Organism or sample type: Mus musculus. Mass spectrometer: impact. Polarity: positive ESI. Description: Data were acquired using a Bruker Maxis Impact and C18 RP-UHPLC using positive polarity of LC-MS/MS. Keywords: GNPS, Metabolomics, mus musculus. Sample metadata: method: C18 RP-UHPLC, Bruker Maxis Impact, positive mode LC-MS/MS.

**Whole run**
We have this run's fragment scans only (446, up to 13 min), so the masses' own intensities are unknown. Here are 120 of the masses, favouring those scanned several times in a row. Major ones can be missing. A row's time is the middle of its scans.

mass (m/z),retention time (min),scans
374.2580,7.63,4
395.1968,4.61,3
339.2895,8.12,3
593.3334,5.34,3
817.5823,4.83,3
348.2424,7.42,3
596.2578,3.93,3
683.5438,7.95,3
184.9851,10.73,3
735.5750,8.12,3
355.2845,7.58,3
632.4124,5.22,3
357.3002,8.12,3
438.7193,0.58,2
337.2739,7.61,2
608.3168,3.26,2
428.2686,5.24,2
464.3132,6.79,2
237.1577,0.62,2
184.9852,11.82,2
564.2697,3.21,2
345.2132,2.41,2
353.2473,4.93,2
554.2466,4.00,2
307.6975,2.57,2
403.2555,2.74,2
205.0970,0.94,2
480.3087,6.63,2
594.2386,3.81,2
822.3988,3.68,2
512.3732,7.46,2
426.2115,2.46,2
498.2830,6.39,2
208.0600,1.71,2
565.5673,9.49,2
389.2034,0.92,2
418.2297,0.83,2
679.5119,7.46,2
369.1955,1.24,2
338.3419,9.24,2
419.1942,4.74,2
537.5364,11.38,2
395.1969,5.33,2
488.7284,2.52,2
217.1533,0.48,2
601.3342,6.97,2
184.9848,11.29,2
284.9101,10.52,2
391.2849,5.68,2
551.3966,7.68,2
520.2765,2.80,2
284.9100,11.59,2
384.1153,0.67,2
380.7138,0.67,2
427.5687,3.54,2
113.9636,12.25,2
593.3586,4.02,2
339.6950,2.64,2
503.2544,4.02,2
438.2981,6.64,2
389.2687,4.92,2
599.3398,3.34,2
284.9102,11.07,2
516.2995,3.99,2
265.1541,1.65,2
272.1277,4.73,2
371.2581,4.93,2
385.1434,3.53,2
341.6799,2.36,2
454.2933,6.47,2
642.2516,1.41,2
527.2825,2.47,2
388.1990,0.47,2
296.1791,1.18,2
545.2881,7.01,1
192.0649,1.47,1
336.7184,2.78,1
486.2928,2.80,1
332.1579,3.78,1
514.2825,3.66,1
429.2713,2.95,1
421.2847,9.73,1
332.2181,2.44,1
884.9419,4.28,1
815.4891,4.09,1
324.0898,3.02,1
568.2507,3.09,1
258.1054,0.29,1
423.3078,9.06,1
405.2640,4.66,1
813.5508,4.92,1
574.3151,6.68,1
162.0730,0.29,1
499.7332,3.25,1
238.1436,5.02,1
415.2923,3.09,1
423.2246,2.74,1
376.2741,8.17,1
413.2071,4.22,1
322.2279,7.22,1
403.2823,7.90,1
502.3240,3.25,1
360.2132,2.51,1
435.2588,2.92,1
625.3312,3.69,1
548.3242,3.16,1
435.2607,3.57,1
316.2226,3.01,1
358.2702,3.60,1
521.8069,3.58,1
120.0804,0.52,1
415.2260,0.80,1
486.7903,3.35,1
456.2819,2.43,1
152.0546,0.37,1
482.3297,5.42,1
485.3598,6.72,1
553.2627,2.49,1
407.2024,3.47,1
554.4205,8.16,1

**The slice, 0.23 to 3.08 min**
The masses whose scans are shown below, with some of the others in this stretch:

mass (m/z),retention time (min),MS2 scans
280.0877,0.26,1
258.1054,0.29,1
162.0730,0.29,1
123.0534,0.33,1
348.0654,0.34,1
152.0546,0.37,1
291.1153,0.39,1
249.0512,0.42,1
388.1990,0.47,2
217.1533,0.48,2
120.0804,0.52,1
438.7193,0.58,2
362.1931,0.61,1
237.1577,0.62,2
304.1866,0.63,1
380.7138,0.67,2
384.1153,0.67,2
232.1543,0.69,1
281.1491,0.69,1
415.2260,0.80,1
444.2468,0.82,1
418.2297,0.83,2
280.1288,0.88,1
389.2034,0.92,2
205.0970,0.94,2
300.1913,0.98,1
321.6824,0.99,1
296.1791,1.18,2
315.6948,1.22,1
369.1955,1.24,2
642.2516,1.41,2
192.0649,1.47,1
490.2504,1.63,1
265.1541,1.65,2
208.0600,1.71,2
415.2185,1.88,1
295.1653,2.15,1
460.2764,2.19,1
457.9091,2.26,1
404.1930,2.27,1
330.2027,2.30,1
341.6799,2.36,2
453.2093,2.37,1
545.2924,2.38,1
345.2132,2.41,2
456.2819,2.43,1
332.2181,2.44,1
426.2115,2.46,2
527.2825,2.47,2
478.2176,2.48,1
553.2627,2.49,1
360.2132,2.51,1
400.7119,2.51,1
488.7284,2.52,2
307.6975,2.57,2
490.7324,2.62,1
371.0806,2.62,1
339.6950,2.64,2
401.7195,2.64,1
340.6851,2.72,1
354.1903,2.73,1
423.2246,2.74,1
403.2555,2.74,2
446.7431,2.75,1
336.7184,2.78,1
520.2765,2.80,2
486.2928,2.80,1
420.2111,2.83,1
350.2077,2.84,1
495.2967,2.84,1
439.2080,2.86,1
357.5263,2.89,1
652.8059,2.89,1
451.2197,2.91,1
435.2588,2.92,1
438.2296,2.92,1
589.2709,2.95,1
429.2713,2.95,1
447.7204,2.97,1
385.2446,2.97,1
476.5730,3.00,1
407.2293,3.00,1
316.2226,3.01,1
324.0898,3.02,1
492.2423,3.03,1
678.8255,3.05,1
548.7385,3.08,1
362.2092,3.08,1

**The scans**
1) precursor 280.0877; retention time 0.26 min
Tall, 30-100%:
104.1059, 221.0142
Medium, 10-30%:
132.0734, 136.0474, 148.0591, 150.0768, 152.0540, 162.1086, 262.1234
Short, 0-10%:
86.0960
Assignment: Neutral losses: C3H9N to 221.0142.

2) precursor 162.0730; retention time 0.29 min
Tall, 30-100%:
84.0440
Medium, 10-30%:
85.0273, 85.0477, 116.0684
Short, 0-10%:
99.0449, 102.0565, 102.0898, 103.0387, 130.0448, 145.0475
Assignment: Neutral losses: CH2O2 to 116.0684.

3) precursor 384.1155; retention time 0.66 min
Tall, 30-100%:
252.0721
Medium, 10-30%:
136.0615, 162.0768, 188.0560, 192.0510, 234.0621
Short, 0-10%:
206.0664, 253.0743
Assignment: [M+H]+ of S-N6-succinyladenosine (C14H17N5O8); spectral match. C1(CO)OC(n2cnc3c(NC(CC(=O)O)C(=O)O)ncnc32)C(O)C1O A positional isomer or stereoisomer could give the same spectrum.
Fragment ions:
136.0615: C5H6N5+ protonated adenine
234.0621: C9H8N5O3+ (loss of C5H10O5)
252.0721: C9H10N5O4+ from *n1cnc2c(NC(CC(=O)O)C(=O)O)ncnc21

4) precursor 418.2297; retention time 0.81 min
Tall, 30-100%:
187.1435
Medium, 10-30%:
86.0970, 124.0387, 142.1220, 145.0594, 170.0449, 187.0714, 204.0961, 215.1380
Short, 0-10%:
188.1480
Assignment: Ion C17H32N5O7+, likely [M+H]+ of C17H31N5O7; structure open.
Fragment ions:
86.0970: C5H12N+
124.0387: C6H6NO2+
142.1220: C8H16NO+
170.0449: C7H8NO4+
187.0714: C7H11N2O4+
187.1435: C9H19N2O2+
215.1380: C10H19N2O3+
Candidates for C17H31N5O7 [M+H]+, with the chance of each:
CCC(C)C(NC(=O)C(N)C(C)O)C(=O)NC(CC(N)=O)C(=O)NC(C)C(=O)O (in silico) 4%
CC(C)CC(NC(=O)C(N)C(C)O)C(=O)NC(CC(N)=O)C(=O)NC(C)C(=O)O (in silico) 4%
CC(C)CC(N)C(=O)NC(C(=O)NC(CC(N)=O)C(=O)NC(C)C(=O)O)C(C)O (in silico) 3%
other 89%

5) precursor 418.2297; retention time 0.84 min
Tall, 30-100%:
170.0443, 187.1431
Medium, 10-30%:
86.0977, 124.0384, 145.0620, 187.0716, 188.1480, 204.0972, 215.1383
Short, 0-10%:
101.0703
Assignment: Ion C17H32N5O7+, likely [M+H]+ of C17H31N5O7; structure open. Likely class: Polypeptides.
Fragment ions:
101.0703: C4H9N2O+
124.0384: C6H6NO2+
170.0443: C7H8NO4+
187.0716: C7H11N2O4+
187.1431: C9H19N2O2+
204.0972: C7H14N3O4+
215.1383: C10H19N2O3+
Candidates for C17H31N5O7 [M+H]+, with the chance of each:
CC(C)CC(NC(=O)C(N)C(C)O)C(=O)NC(CC(N)=O)C(=O)NC(C)C(=O)O (in silico) 10%
CCC(C)C(NC(=O)C(N)C(C)O)C(=O)NC(CC(N)=O)C(=O)NC(C)C(=O)O (in silico) 4%
other 86%

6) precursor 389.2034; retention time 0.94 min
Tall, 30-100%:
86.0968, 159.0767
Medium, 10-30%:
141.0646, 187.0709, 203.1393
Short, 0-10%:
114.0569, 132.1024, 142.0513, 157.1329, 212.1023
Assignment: Ion C16H29N4O7+, likely [M+H]+ of C16H28N4O7; structure open.
Fragment ions:
86.0968: C5H12N+
132.1024: C6H14NO2+
157.1329: C8H17N2O+
159.0767: C6H11N2O3+
187.0709: C7H11N2O4+
203.1393: C9H19N2O3+ (loss of C7H10N2O4)
212.1023: C9H14N3O3+ (loss of C7H15NO4)

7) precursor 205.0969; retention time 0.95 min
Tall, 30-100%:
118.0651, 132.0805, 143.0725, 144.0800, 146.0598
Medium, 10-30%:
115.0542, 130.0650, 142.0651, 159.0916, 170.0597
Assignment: [M+H]+, C11H12N2O2, NC(Cc1c[nH]c2ccccc12)C(=O)O, Tryptophan [level 2].
Fragment ions:
115.0542: C9H7+ (loss of C2H6N2O2)
118.0651: C8H8N+ from *c1c[nH]c2ccccc12
130.0650: C9H8N+ indolylmethyl (quinolinium)
132.0805: C9H10N+ from *Cc1c[nH]c2ccccc12
142.0651: C10H8N+ (loss of CH5NO2)
143.0725: C10H9N+•
144.0800: C10H10N+ (loss of CH3NO2)
146.0598: C9H8NO+ (loss of C2H5NO)
159.0916: C10H11N2+ tryptophan immonium
170.0597: C11H8NO+ (loss of H2O + NH3)

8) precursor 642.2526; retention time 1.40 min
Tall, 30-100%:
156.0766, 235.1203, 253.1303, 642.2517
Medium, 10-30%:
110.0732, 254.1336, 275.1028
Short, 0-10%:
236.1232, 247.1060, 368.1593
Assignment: Ion C29H36N7O10+, likely [M+H]+ of C29H35N7O10; structure open.
Fragment ions:
156.0766: C6H10N3O2+
235.1203: C13H17NO3+•
253.1303: C11H17N4O3+
275.1028: C14H15N2O4+
368.1593: C20H22N3O4+
642.2517: precursor
Candidates for C29H35N7O10 [M+H]+, with the chance of each:
O=C(O)CC(NC(=O)C(Cc1ccc(O)cc1)NC(=O)C1CCC(=O)N1)C(=O)N1CCCC1C(=O)NC(Cc1cnc[nH]1)C(=O)O (in silico) 15%
O=C(O)CC(NC(=O)C1CCC(=O)N1)C(=O)NC(Cc1ccc(O)cc1)C(=O)N1CCCC1C(=O)NC(Cc1cnc[nH]1)C(=O)O (in silico) 8%
other 77%

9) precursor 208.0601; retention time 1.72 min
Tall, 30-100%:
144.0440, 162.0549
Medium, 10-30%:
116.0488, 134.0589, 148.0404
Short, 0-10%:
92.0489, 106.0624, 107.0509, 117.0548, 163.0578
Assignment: Ion C10H10NO4+, likely [M+H]+ of C10H9NO4; structure open. Likely class: Indoles and derivatives.
Fragment ions:
116.0488: C8H6N+ (loss of C2H4O4)
144.0440: C9H6NO+ (loss of CH2O2 + H2O)
162.0549: C9H8NO2+ (loss of CH2O2)
Candidates for C10H9NO4 [M+H]+, with the chance of each:
2-(7-hydroxy-2-oxo-1,3-dihydroindol-3-yl)acetic acid, O=C(O)CC1C(=O)Nc2c(O)cccc21 14%
2-(6-hydroxy-2-oxo-1,3-dihydroindol-3-yl)acetic acid, O=C(O)CC1C(=O)Nc2cc(O)ccc21 5%
2-(5-hydroxy-2-oxo-1,3-dihydroindol-3-yl)acetic acid, O=C(O)CC1C(=O)Nc2ccc(O)cc21 (in silico) 3%
other 78%

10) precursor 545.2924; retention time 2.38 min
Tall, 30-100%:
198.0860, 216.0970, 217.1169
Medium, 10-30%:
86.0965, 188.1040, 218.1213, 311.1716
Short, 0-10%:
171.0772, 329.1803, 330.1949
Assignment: Ion C23H41N6O9+, likely [M+H]+ of C23H40N6O9; structure open. Likely class: Polypeptides.
Fragment ions:
86.0965: C5H12N+
171.0772: C7H11N2O3+
198.0860: C6H10N6O2+•
216.0970: C8H14N3O4+
311.1716: C14H23N4O4+
329.1803: C13H29O9+
Candidates for C23H40N6O9 [M+H]+, with the chance of each:
CC(C)CC(NC(=O)C(NC(=O)C(N)CC(N)=O)C(C)O)C(=O)N1CCCC1C(=O)NC(C(=O)O)C(C)O 8%
CCC(C)C(NC(=O)C(NC(=O)C(N)CC(N)=O)C(C)O)C(=O)N1CCCC1C(=O)NC(C(=O)O)C(C)O (in silico) 3%
other 89%

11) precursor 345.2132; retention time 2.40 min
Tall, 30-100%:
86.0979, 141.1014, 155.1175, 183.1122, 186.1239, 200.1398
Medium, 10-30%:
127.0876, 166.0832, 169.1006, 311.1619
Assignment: Ion C15H29N4O5+, likely [M+H]+ of C15H28N4O5; structure open.
Fragment ions:
141.1014: C7H13N2O+
155.1175: C8H15N2O+ (loss of C7H14N2O4)
169.1006: C13H13+
183.1122: C9H15N2O2+ (loss of C6H14N2O3)
186.1239: C8H16N3O2+ (loss of C7H13NO3)
200.1398: C9H18N3O2+ (loss of C6H11NO3)
Candidates for C15H28N4O5 [M+H]+, with the chance of each:
Asn-Val-Leu, CC(C)CC(NC(=O)C(NC(=O)C(N)CC(N)=O)C(C)C)C(=O)O 19%
Asn-Val-Ile, CCC(C)C(NC(=O)C(NC(=O)C(N)CC(N)=O)C(C)C)C(=O)O 5%
other 76%

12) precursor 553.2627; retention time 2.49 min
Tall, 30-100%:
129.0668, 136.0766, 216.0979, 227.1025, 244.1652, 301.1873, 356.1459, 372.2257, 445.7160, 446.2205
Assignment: Unknown.

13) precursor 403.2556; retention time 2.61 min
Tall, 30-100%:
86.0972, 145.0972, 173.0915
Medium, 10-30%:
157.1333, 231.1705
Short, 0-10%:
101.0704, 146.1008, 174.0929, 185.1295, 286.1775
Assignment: Ion C18H35N4O6+, likely [M+H]+ of C18H34N4O6; structure open.
Fragment ions:
86.0972: C5H12N+
101.0704: C4H9N2O+
145.0972: C6H13N2O2+
157.1333: C8H17N2O+
173.0915: C7H13N2O3+
231.1705: C11H23N2O3+ (loss of C7H12N2O3)

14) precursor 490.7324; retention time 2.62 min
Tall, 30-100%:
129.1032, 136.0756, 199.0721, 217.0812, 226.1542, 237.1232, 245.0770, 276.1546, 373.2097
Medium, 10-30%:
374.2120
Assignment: Low-mass fragments fit 136.0756 C8H10NO+.

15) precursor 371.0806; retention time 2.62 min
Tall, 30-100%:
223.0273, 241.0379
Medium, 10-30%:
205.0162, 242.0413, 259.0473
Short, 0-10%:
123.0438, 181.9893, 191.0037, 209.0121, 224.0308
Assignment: Likely metal adduct ion.

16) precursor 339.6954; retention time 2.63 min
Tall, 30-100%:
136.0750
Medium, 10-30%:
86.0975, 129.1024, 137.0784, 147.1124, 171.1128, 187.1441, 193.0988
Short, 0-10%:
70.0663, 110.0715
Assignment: Low-mass fragments fit 129.1024 C6H13N2O+, 110.0715 C5H8N3+.

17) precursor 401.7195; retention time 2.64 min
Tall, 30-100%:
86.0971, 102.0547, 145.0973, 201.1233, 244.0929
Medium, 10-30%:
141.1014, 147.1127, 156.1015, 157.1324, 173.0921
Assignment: Low-mass fragments fit 173.0921 C7H13N2O3+, 156.1015 C8H14NO2+, 147.1127 C6H15N2O2+, 145.0973 C6H13N2O2+, 102.0547 C4H8NO2+.

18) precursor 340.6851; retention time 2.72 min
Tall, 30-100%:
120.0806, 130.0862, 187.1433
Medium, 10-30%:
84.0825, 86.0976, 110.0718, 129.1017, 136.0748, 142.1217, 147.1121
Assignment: Low-mass fragments fit 130.0862 C6H12NO2+, 120.0806 C8H10N+.

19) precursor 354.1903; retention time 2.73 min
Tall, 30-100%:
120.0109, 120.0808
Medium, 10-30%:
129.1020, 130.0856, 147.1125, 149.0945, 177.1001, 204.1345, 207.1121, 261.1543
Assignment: Low-mass fragments fit 147.1125 C6H15N2O2+, 129.1020 C6H13N2O+, 120.0808 C8H10N+.

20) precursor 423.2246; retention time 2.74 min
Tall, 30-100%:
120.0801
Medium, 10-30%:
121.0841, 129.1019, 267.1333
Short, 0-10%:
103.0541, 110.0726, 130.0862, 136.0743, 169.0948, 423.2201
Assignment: Ion C20H31N4O6+, likely [M+H]+ of C20H30N4O6; structure open. Likely class: Polypeptides.
Fragment ions:
103.0541: C8H7+
120.0801: C8H10N+
129.1019: C6H13N2O+
130.0862: C6H12NO2+
267.1333: C13H19N2O4+ (loss of C7H12N2O2)
423.2201: precursor
Candidates for C20H30N4O6 [M+H]+, with the chance of each:
CC(C)C(NC(=O)CN)C(=O)NC(Cc1ccccc1)C(=O)NC(C(=O)O)C(C)O (in silico) 17%
other 83%

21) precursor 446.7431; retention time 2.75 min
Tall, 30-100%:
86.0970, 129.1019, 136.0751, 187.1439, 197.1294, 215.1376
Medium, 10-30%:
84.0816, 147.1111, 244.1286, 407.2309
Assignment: Low-mass fragments fit 129.1019 C6H13N2O+.

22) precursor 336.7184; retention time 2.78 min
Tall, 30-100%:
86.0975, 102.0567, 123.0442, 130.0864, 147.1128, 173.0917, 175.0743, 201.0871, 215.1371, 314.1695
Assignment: Low-mass fragments fit 130.0864 C6H12NO2+, 123.0442 C7H7O2+.

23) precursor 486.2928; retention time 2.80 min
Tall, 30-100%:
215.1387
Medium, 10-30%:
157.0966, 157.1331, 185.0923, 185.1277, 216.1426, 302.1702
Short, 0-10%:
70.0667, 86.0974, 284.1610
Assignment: Ion C22H40N5O7+, likely [M+H]+ of C22H39N5O7; structure open. This scan alone may not settle the call.
Fragment ions:
157.0966: C7H13N2O2+
157.1331: C8H17N2O+
185.0923: C8H13N2O3+
185.1277: C9H17N2O2+
215.1387: C10H19N2O3+
284.1610: C13H22N3O4+
302.1702: C13H24N3O5+ (loss of C9H16N2O2)

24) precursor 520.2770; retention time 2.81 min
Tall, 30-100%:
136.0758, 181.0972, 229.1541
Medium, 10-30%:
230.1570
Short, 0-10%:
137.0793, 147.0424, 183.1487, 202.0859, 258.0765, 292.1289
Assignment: Ion C25H38N5O7+, likely [M+H]+ of C25H37N5O7; structure open.
Fragment ions:
136.0758: C8H10NO+
181.0972: C9H13N2O2+
183.1487: C10H19N2O+
202.0859: C12H12NO2+
229.1541: C11H21N2O3+
292.1289: C14H18N3O4+
Candidates for C25H37N5O7 [M+H]+, with the chance of each:
CCC(C)C(NC(=O)C1CCCN1C(=O)C(CCC(N)=O)NC(=O)C(N)Cc1ccc(O)cc1)C(=O)O (in silico) 7%
CC(C)CC(NC(=O)C1CCCN1C(=O)C(CCC(N)=O)NC(=O)C(N)Cc1ccc(O)cc1)C(=O)O (in silico) 6%
CC(C)CC(NC(=O)C(CCC(N)=O)NC(=O)C(N)Cc1ccc(O)cc1)C(=O)N1CCCC1C(=O)O 4%
other 83%

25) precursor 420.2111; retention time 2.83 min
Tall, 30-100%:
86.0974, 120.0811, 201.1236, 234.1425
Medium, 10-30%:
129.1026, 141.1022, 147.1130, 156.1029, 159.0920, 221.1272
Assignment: Best ion formula, uncertain: C19H31N3NaO6+. Another ion of the same compound would help confirm this.
Fragment ions:
120.0811: C8H10N+
129.1026: C6H13N2O+
141.1022: C7H13N2O+
147.1130: C6H15N2O2+
159.0920: C10H11N2+
201.1236: C9H17N2O3+

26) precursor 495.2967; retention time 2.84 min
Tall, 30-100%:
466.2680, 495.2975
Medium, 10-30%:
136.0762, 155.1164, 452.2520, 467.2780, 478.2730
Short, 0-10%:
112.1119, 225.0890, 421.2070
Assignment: Ion C28H39N4O4+, likely [M+H]+ of C28H38N4O4; structure open.

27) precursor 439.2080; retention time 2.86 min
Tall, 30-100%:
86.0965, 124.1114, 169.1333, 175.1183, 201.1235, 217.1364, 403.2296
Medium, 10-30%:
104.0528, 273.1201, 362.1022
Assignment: Low-mass fragments fit 169.1333 C9H17N2O+, 86.0965 C5H12N+.

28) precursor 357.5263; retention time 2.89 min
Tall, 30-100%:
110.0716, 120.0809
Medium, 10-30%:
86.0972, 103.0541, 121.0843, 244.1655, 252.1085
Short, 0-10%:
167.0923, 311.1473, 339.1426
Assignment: Low-mass fragments fit 120.0809 C8H10N+, 110.0716 C5H8N3+, 103.0541 C8H7+.

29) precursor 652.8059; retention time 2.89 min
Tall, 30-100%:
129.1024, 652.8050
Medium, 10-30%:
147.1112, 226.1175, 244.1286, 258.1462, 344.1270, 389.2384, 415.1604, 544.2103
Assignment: Low-mass fragments fit 129.1024 C6H13N2O+.

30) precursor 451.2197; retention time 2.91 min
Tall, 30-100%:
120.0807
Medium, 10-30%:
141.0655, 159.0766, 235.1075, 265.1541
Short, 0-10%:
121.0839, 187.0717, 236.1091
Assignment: Low-mass fragments fit 159.0766 C6H11N2O3+, 141.0655 C6H9N2O2+, 120.0807 C8H10N+.

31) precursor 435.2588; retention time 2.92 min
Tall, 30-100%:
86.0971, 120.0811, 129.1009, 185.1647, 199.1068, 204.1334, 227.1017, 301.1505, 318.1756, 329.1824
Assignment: Low-mass fragments fit 120.0811 C8H10N+.

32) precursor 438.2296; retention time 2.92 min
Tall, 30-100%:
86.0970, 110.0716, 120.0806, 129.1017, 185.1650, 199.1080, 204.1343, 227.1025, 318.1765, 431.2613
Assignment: Low-mass fragments fit 120.0806 C8H10N+, 110.0716 C5H8N3+.

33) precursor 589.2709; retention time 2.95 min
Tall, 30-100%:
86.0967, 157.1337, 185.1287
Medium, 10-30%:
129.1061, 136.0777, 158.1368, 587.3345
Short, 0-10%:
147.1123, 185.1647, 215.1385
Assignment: Low-mass fragments fit 157.1337 C8H17N2O+, 147.1123 C6H15N2O2+, 86.0967 C5H12N+.

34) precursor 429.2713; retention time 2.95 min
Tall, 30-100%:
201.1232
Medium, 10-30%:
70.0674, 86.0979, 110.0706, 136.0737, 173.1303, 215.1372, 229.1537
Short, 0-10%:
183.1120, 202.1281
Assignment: Ion C20H37N4O6+, likely [M+H]+ of C20H36N4O6; structure open. This scan alone may not settle the call.
Fragment ions:
110.0706: C5H8N3+
183.1120: C9H15N2O2+
201.1232: C9H17N2O3+
229.1537: C11H21N2O3+
Candidates for C20H36N4O6 [M+H]+, with the chance of each:
CCC(C)C(NC(=O)C1CCCN1C(=O)C(NC(=O)C(N)C(C)O)C(C)C)C(=O)O (in silico) 7%
CC(C)CC(NC(=O)C1CCCN1C(=O)C(NC(=O)C(N)C(C)O)C(C)C)C(=O)O (in silico) 5%
other 88%

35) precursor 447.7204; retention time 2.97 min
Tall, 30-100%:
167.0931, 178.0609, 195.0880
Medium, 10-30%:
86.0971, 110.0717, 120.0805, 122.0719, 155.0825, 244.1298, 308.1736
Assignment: Low-mass fragments fit 120.0805 C8H10N+.

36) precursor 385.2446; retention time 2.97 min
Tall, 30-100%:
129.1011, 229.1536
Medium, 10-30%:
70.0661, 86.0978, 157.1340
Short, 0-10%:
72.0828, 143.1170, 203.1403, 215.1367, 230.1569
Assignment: Ion C18H33N4O5+, likely [M+H]+ of C18H32N4O5; structure open. This scan alone may not settle the call.
Fragment ions:
143.1170: C7H15N2O+
157.1340: C8H17N2O+
229.1536: C11H21N2O3+ (loss of C7H12N2O2)

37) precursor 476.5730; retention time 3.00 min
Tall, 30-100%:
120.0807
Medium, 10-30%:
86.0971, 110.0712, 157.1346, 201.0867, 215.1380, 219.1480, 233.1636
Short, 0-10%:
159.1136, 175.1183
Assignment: Low-mass fragments fit 120.0807 C8H10N+, 110.0712 C5H8N3+.

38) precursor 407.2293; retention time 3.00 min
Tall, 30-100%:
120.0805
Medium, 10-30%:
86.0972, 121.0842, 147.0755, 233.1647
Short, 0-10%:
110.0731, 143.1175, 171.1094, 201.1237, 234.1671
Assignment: Ion C20H31N4O5+, likely [M+H]+ of C20H30N4O5; structure open.
Fragment ions:
86.0972: C5H12N+
120.0805: C8H10N+
143.1175: C7H15N2O+
147.0755: C5H11N2O3+
201.1237: C9H17N2O3+
233.1647: C14H21N2O+ (loss of C6H10N2O4)
Candidates for C20H30N4O5 [M+H]+, with the chance of each:
Phe-Leu-Gln, CC(C)CC(NC(=O)C(N)Cc1ccccc1)C(=O)NC(CCC(N)=O)C(=O)O 20%
Phe-Ile-Gln, CCC(C)C(NC(=O)C(N)Cc1ccccc1)C(=O)NC(CCC(N)=O)C(=O)O 6%
other 74%

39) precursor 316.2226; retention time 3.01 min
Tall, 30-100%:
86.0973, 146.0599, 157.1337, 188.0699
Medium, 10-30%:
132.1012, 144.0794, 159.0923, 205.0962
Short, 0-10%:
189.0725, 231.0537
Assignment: Best ion formula, uncertain: C15H30N3O4+. This scan alone may not settle the call.
Fragment ions:
86.0973: C5H12N+
132.1012: C6H14NO2+ (loss of C9H16N2O2)
146.0599: C9H8NO+
157.1337: C8H17N2O+ (loss of C7H13NO3)
159.0923: C10H11N2+

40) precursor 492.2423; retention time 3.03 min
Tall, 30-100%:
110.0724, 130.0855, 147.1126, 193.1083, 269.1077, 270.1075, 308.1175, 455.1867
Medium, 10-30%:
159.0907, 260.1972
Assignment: Low-mass fragments fit 147.1126 C6H15N2O2+.

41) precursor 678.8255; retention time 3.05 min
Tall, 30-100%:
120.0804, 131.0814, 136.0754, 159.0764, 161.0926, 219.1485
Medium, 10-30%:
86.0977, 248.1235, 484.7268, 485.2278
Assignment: Low-mass fragments fit 159.0764 C6H11N2O3+, 136.0754 C8H10NO+, 131.0814 C5H11N2O2+, 120.0804 C8H10N+.

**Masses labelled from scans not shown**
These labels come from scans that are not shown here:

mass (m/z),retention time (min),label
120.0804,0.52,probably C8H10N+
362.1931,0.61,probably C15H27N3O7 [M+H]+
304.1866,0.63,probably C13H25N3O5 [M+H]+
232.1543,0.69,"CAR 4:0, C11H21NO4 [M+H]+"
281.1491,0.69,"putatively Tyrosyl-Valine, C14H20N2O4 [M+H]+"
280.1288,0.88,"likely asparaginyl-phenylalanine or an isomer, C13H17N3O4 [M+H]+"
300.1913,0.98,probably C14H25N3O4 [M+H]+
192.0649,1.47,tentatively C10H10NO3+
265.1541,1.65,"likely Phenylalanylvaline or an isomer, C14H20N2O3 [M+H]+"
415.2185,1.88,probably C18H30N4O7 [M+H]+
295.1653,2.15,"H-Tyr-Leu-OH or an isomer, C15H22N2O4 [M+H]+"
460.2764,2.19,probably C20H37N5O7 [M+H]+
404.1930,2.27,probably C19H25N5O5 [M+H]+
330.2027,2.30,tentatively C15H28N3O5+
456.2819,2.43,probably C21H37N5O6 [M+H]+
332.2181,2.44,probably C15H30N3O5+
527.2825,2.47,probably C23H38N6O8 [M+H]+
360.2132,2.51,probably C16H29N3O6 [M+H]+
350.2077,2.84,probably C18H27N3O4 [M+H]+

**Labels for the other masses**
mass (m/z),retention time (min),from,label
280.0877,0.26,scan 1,no label
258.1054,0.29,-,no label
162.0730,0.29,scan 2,no label
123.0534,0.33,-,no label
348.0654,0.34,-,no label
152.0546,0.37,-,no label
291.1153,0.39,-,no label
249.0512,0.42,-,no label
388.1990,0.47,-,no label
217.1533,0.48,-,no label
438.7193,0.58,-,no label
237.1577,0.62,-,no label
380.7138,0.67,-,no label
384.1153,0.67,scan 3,"putatively S-N6-succinyladenosine, C14H17N5O8 [M+H]+"
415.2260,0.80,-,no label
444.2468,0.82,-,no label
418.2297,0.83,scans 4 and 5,probably C17H31N5O7 [M+H]+
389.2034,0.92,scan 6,probably C16H28N4O7 [M+H]+
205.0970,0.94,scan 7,"putatively Tryptophan, C11H12N2O2 [M+H]+"
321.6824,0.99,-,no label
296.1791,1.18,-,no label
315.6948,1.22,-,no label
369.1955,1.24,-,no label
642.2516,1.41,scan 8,probably C29H35N7O10 [M+H]+
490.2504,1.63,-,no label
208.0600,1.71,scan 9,probably C10H9NO4 [M+H]+
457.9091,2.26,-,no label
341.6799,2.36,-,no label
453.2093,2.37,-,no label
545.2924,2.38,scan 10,probably C23H40N6O9 [M+H]+
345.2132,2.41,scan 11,probably C15H28N4O5 [M+H]+
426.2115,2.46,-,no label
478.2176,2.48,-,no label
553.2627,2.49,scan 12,no label
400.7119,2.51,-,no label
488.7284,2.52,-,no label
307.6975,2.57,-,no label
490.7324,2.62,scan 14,no label
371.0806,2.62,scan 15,probably a metal adduct ion
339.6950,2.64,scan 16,no label
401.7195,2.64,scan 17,no label
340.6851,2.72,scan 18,no label
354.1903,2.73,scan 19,no label
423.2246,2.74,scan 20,probably C20H30N4O6 [M+H]+
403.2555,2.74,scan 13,probably C18H34N4O6 [M+H]+
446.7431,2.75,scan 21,no label
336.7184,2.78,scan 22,no label
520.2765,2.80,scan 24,probably C25H37N5O7 [M+H]+
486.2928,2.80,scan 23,probably C22H39N5O7 [M+H]+
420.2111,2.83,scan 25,tentatively C19H31N3NaO6+
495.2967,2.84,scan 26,probably C28H38N4O4 [M+H]+
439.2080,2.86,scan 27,no label
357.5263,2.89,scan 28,no label
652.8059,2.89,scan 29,no label
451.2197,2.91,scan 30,no label
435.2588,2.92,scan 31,no label
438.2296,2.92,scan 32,no label
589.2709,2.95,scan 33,no label
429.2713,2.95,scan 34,probably C20H36N4O6 [M+H]+
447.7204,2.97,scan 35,no label
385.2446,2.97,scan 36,probably C18H32N4O5 [M+H]+
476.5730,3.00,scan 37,no label
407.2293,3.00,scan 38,probably C20H30N4O5 [M+H]+
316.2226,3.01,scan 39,tentatively C15H30N3O4+
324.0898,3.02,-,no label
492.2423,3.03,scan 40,no label
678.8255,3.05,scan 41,no label
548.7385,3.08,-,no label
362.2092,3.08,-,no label